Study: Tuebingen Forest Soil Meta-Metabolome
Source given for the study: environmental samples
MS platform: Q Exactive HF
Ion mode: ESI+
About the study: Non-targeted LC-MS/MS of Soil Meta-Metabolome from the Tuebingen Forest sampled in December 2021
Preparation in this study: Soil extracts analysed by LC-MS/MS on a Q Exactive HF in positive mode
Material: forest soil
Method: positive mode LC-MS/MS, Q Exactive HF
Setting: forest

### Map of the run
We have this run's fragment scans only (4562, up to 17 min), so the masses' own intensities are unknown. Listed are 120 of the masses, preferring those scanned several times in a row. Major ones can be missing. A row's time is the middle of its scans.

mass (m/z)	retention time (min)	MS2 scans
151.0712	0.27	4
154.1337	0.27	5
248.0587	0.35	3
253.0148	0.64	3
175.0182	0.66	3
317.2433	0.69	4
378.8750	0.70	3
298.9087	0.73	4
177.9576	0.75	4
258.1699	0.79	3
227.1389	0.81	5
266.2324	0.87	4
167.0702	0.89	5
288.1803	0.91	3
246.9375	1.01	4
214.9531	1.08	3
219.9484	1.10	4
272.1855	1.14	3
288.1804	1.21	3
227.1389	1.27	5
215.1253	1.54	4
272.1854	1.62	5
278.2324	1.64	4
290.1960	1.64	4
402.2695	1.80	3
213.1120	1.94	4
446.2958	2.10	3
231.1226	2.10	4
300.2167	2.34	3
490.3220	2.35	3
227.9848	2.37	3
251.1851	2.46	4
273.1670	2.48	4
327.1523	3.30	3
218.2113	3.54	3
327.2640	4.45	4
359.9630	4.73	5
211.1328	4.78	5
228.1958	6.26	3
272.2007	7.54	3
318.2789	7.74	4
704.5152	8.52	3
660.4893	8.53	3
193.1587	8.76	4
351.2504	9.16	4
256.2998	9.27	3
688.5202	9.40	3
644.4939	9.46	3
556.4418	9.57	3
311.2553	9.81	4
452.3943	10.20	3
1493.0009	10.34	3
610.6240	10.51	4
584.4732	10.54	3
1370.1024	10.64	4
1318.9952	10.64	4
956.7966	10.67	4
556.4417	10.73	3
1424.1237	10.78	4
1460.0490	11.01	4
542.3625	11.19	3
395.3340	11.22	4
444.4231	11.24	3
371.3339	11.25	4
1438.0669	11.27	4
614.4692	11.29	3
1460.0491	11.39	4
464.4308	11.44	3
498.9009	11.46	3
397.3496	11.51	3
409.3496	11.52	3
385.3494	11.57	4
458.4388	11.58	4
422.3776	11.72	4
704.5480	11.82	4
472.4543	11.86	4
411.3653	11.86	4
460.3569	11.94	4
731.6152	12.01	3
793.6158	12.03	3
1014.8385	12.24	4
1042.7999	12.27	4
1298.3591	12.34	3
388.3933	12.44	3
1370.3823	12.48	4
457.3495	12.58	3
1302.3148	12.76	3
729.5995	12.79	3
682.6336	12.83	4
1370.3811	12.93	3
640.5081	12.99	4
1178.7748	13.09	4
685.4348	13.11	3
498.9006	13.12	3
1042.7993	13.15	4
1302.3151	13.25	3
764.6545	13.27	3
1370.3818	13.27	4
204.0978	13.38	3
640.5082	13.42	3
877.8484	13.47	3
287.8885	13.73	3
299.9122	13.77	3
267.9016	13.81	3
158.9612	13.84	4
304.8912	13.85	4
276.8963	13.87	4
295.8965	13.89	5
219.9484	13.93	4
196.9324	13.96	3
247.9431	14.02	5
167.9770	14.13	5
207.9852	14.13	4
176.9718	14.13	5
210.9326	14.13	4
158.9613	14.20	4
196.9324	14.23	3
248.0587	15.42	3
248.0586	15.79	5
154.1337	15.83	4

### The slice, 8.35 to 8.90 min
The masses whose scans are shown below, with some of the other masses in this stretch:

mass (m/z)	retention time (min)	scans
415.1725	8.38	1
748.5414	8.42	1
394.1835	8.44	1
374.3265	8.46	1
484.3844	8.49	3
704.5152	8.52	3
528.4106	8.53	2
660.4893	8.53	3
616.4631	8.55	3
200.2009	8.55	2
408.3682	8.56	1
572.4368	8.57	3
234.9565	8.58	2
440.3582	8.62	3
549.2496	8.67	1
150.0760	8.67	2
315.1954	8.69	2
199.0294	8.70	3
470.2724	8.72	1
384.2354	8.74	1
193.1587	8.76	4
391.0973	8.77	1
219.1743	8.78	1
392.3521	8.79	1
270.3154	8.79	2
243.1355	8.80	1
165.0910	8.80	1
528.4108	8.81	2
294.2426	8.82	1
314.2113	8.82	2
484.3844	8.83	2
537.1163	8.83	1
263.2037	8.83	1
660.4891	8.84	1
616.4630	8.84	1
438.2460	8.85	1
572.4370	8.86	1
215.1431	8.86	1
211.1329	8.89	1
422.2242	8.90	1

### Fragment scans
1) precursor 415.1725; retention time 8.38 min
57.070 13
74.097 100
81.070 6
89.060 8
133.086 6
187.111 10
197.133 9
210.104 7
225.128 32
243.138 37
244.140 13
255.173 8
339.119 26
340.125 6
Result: Best ion formula, uncertain: C21H28NaO7+. Another ion of the same compound would help confirm this.

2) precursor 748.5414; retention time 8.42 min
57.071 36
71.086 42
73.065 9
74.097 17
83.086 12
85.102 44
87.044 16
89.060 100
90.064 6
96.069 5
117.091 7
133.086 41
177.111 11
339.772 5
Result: Tentatively CCCCCCCCCCOCCOCCOCCOCCOCCOCCOCCOCCOCCOCCOCCOCCOCCO or a related isomer (C36H74O14, [M+NH4]+). Estimated probability 0.59.
Peak assignments:
  57.071 C4H9+
  71.086 C5H11+
  73.065 C4H9O+
  83.086 C6H11+
  85.102 C6H13+
  87.044 C4H7O2+
  89.060 C4H9O2+
  117.091 C6H13O2+
  133.086 C6H13O3+

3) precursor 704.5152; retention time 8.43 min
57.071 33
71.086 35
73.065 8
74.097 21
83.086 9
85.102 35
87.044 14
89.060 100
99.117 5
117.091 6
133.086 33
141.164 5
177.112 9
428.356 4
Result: The ion is C34H74NO13+. Estimated probability 0.99.
Peak assignments:
  57.071 C4H9+
  71.086 C5H11+
  73.065 C4H9O+
  83.086 C6H11+
  85.102 C6H13+
  87.044 C4H7O2+
  89.060 C4H9O2+
  99.117 C7H15+
  117.091 C6H13O2+
  133.086 C6H13O3+
  141.164 C10H21+
  177.112 C8H17O4+

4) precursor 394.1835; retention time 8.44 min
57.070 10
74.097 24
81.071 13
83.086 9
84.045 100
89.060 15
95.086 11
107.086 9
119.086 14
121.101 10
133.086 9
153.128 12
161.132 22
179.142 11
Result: Low-mass fragments fit 153.128 C10H17O+, 133.086 C6H13O3+, 119.086 C9H11+, 107.086 C8H11+, 95.086 C7H11+, 89.060 C4H9O2+, 84.045 C4H6NO+, 83.086 C6H11+, 81.071 C6H9+, 74.097 C4H12N+, 57.070 C4H9+. Commonly read as 89.060 (polyethylene glycol unit), 84.045 (glutamate or glutamine fragment), though other structures fit. Tentative formulas, best first: C18H29NNaO7+ 0.18. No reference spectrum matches.

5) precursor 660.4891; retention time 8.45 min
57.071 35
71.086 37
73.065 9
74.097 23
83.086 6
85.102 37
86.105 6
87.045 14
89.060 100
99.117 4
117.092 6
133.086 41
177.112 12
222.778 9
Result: The ion is C32H70NO12+. Estimated probability 1.00. Class: Organooxygen compounds.
Peak assignments:
  57.071 C4H9+
  71.086 C5H11+
  73.065 C4H9O+
  83.086 C6H11+
  85.102 C6H13+
  87.045 C4H7O2+
  89.060 C4H9O2+
  99.117 C7H15+
  117.092 C6H13O2+
  133.086 C6H13O3+
  177.112 C8H17O4+

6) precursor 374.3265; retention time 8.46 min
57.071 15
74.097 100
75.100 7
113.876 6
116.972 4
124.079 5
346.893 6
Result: The ion is C21H44NO4+. Estimated probability 0.91.
Peak assignments:
  57.071 C4H9+
  74.097 C4H12N+

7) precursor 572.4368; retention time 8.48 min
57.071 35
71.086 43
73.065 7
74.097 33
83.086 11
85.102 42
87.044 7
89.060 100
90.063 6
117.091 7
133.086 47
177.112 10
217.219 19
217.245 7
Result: The ion is C28H62NO10+. Estimated probability 1.00.
Peak assignments:
  57.071 C4H9+
  71.086 C5H11+
  73.065 C4H9O+
  83.086 C6H11+
  85.102 C6H13+
  87.044 C4H7O2+
  89.060 C4H9O2+
  117.091 C6H13O2+
  133.086 C6H13O3+
  177.112 C8H17O4+

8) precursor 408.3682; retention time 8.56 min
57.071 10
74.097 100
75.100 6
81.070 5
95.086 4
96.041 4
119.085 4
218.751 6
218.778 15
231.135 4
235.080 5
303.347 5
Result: Low-mass fragments fit 81.070 C6H9+, 74.097 C4H12N+. Formula: undetermined. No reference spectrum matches.

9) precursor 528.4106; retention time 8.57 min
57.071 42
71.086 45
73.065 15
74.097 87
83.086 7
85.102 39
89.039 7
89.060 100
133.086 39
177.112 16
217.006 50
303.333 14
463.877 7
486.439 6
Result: The ion is C26H58NO9+. Estimated probability 0.96.
Peak assignments:
  57.071 C4H9+
  71.086 C5H11+
  73.065 C4H9O+
  83.086 C6H11+
  85.102 C6H13+
  89.039 C7H5+
  89.060 C4H9O2+
  133.086 C6H13O3+
  177.112 C8H17O4+

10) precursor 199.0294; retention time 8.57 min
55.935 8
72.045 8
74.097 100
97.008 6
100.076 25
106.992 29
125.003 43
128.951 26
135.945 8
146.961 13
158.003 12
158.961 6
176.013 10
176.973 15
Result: Low-mass fragments fit 72.045 C3H6NO+. Formula: undetermined. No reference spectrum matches.

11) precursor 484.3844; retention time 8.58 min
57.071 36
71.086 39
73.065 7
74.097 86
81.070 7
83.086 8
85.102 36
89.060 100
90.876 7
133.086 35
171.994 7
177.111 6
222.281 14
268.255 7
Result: The ion is C24H54NO8+. Estimated probability 0.92. Class: Organooxygen compounds.
Peak assignments:
  57.071 C4H9+
  71.086 C5H11+
  73.065 C4H9O+
  81.070 C6H9+
  83.086 C6H11+
  85.102 C6H13+
  89.060 C4H9O2+
  133.086 C6H13O3+

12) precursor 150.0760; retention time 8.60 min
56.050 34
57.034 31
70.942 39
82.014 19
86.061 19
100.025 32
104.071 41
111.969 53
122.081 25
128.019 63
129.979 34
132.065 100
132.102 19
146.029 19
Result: C5H12NO4+; most likely C5H11NO4 as [M+H]+. No structure assigned. Some main peaks are unassigned, so the spectrum may be mixed.

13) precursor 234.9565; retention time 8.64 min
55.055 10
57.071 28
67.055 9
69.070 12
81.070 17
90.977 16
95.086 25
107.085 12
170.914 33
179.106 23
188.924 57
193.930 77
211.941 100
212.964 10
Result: Likely iron adduct ion: FeC5H8N2O3Cl+. Estimated probability 0.69.

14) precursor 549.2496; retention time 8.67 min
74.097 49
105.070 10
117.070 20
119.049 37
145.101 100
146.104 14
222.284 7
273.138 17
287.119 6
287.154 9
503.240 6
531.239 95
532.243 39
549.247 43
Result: Low-mass fragments fit 145.101 C11H13+, 119.049 C8H7O+, 117.070 C9H9+, 105.070 C8H9+, 74.097 C4H12N+. Formula: undetermined. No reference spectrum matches.

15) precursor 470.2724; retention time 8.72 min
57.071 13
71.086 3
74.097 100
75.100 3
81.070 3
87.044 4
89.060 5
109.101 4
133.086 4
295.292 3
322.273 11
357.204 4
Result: Low-mass fragments fit 89.060 C4H9O2+, 74.097 C4H12N+. Tentative formulas, best first: C22H41NNaO8+ 0.23. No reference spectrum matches.

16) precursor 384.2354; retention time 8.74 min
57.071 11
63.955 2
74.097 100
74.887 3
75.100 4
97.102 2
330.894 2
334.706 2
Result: Low-mass fragments fit 74.097 C4H12N+. Tentative formulas, best first: C24H34NOS+ 0.20. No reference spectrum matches.

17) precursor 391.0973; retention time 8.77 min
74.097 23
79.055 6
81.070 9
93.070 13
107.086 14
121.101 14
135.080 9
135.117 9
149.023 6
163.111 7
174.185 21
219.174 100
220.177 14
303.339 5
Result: Low-mass fragments fit 135.117 C10H15+, 121.101 C9H13+, 107.086 C8H11+, 93.070 C7H9+, 81.070 C6H9+, 79.055 C6H7+, 74.097 C4H12N+. Formula: undetermined. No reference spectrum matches.

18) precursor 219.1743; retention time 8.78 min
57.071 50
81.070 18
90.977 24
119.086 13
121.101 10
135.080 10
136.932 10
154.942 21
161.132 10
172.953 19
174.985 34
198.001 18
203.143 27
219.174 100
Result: The ion is C15H23O+. Estimated probability 0.99.
Peak assignments:
  57.071 C4H9+
  81.070 C6H9+
  119.086 C9H11+
  121.101 C9H13+ loss of C6H10O
  135.080 C9H11O+ loss of C6H12
  161.132 C12H17+ loss of C3H6O
  203.143 C14H19O+ loss of CH4
  219.174 precursor
Ranked candidates for C15H22O [M+H]+:
  alpha-Sinensal, C=CC(C)=CCC=C(C)CCC=C(C)C=O: 7%
  Germacrone, CC1=CCC(=C(C)C)C(=O)CC(C)=CCC1: 4%
  not listed: 89%

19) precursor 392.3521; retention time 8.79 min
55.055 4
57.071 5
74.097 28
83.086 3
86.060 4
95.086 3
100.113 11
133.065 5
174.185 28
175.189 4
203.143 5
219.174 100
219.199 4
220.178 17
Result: Best ion formula, uncertain: C25H46NO2+. Estimated probability 0.81.
Peak assignments:
  57.071 C4H9+
  74.097 C4H12N+
  100.113 C6H14N+
  133.065 C9H9O+
  174.185 C10H24NO+
  203.143 C14H19O+
  219.174 C15H23O+

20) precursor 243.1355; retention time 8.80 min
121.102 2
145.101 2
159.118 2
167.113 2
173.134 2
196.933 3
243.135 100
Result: Best ion formula, uncertain: C14H20NaO2+. Another ion of the same compound would help confirm this. Estimated probability 0.84.
Peak assignments:
  121.102 C9H13+
  145.101 C11H13+ loss of C3H7NaO2
  159.118 C12H15+ loss of C2H5NaO2
  173.134 C13H17+ loss of CH3NaO2
  243.135 precursor

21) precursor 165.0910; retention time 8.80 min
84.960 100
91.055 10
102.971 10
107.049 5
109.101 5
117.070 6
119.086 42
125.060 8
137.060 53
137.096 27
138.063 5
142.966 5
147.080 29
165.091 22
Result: The ion is C10H13O2+. Estimated probability 0.98.
Peak assignments:
  91.055 C7H7+ loss of C3H6O2
  107.049 C7H7O+ loss of C3H6O
  109.101 C8H13+ loss of C2O2
  117.070 C9H9+ loss of CH4O2
  119.086 C9H11+ loss of CH2O2
  125.060 C7H9O2+ loss of C3H4
  137.060 C8H9O2+ loss of C2H4
  137.096 C9H13O+ loss of CO
  147.080 C10H11O+ loss of H2O
  165.091 precursor
Ranked candidates for C10H12O2 [M+H]+:
  3-methyl-6-propan-2-ylcyclohexa-3,5-diene-1,2-dione, CC1=CC=C(C(C)C)C(=O)C1=O: 7%
  Thymoquinone, CC1=CC(=O)C(C(C)C)=CC1=O: 5%
  2-methyl-6-propan-2-ylcyclohexa-2,5-diene-1,4-dione, CC1=CC(=O)C=C(C(C)C)C1=O: 5%
  not listed: 83%

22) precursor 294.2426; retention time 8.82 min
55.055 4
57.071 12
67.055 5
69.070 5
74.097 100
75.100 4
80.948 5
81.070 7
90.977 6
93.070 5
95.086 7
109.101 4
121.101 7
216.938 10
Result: The ion is C18H32NO2+. Estimated probability 0.99.
Peak assignments:
  55.055 C4H7+
  57.071 C4H9+
  67.055 C5H7+
  69.070 C5H9+
  81.070 C6H9+
  93.070 C7H9+
  95.086 C7H11+
  121.101 C9H13+

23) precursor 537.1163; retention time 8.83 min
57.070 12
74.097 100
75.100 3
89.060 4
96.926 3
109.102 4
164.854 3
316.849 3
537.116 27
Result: Low-mass fragments fit 74.097 C4H12N+, 57.070 C4H9+. Formula: undetermined. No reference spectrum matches.

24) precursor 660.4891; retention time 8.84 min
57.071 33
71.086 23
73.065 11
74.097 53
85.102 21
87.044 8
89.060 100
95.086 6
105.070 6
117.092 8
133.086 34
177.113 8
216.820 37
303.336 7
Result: The ion is C32H70NO12+. Estimated probability 1.00. Class: Organooxygen compounds.
Peak assignments:
  57.071 C4H9+
  71.086 C5H11+
  73.065 C4H9O+
  85.102 C6H13+
  87.044 C4H7O2+
  89.060 C4H9O2+
  95.086 C7H11+
  105.070 C8H9+
  117.092 C6H13O2+
  133.086 C6H13O3+
  177.113 C8H17O4+

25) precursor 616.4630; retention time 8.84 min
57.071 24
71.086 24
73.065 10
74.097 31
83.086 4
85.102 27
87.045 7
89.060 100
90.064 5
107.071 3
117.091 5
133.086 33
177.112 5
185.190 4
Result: The ion is C30H66NO11+. Estimated probability 0.99.
Peak assignments:
  57.071 C4H9+
  71.086 C5H11+
  73.065 C4H9O+
  83.086 C6H11+
  85.102 C6H13+
  87.045 C4H7O2+
  89.060 C4H9O2+
  117.091 C6H13O2+
  133.086 C6H13O3+
  177.112 C8H17O4+
  185.190 C12H25O+

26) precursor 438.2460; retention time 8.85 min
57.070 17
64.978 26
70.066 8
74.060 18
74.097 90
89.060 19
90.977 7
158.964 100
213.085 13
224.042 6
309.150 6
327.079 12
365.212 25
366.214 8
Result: Low-mass fragments fit 89.060 C4H9O2+, 74.097 C4H12N+, 74.060 C3H8NO+, 70.066 C4H8N+, 57.070 C4H9+. Commonly read as 89.060 (polyethylene glycol unit), though other structures fit. Formula: undetermined. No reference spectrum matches.

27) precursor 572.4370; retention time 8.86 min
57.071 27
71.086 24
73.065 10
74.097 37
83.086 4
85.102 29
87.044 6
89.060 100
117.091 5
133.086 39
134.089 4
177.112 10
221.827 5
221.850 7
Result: The ion is C28H62NO10+. Estimated probability 1.00. Class: Organooxygen compounds.
Peak assignments:
  57.071 C4H9+
  71.086 C5H11+
  73.065 C4H9O+
  83.086 C6H11+
  85.102 C6H13+
  87.044 C4H7O2+
  89.060 C4H9O2+
  117.091 C6H13O2+
  133.086 C6H13O3+
  177.112 C8H17O4+

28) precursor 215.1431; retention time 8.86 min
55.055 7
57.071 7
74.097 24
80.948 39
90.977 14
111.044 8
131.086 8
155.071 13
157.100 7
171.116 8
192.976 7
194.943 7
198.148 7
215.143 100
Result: The ion is C15H19O+. This scan alone may not settle the call.

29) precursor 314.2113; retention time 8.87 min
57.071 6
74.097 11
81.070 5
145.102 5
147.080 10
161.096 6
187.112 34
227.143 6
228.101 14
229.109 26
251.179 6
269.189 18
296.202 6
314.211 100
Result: The ion is C20H28NO2+. Estimated probability 0.98.
Peak assignments:
  57.071 C4H9+
  74.097 C4H12N+
  81.070 C6H9+
  145.102 C11H13+
  147.080 C10H11O+
  161.096 C11H13O+
  187.112 C13H15O+
  251.179 C19H23+ loss of CH5NO2
  296.202 C20H26NO+ loss of H2O
  314.211 precursor

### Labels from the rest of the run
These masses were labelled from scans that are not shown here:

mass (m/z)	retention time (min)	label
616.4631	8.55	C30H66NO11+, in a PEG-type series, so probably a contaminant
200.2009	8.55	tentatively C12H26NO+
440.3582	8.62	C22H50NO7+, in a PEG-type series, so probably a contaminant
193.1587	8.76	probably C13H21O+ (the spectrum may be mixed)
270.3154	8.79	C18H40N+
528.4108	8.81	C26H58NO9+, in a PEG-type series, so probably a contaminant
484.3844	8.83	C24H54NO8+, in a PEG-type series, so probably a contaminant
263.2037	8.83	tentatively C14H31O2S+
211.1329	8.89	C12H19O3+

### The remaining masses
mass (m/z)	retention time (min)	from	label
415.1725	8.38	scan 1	tentatively C21H28NaO7+
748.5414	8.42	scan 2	tentatively CCCCCCCCCCOCCOCCOCCOCCOCCOCCOCCOCCOCCOCCOCCOCCOCCO or an isomer, C36H74O14 [M+NH4]+, usually a lab contaminant
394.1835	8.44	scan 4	no label
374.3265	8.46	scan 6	C21H44NO4+
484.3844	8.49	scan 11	C24H54NO8+, in a PEG-type series, so probably a contaminant
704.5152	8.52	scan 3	C34H74NO13+, in a PEG-type series, so probably a contaminant
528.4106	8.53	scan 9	C26H58NO9+, in a PEG-type series, so probably a contaminant
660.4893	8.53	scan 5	C32H70NO12+, in a PEG-type series, so probably a contaminant
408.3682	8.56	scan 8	no label
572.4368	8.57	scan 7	C28H62NO10+, in a PEG-type series, so probably a contaminant
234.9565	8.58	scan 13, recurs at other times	probably an iron adduct ion (perhaps background, or a peak's tail)
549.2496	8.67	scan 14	no label
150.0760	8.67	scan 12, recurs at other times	probably C5H11NO4 [M+H]+ (the spectrum may be mixed) (perhaps background, or a peak's tail)
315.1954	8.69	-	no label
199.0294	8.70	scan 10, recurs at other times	no label (perhaps background, or a peak's tail)
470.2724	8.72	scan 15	no label
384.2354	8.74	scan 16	no label
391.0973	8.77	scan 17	no label
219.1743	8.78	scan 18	C15H23O+
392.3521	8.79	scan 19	tentatively C25H46NO2+
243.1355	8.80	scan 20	tentatively C14H20NaO2+
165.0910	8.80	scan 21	C10H13O2+
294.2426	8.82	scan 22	C18H32NO2+
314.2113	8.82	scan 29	C20H28NO2+
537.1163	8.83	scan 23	no label
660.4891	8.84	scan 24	C32H70NO12+, in a PEG-type series, so probably a contaminant
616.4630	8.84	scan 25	C30H66NO11+, in a PEG-type series, so probably a contaminant
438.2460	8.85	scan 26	no label
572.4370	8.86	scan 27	C28H62NO10+, in a PEG-type series, so probably a contaminant
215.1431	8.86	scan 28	probably C15H19O+
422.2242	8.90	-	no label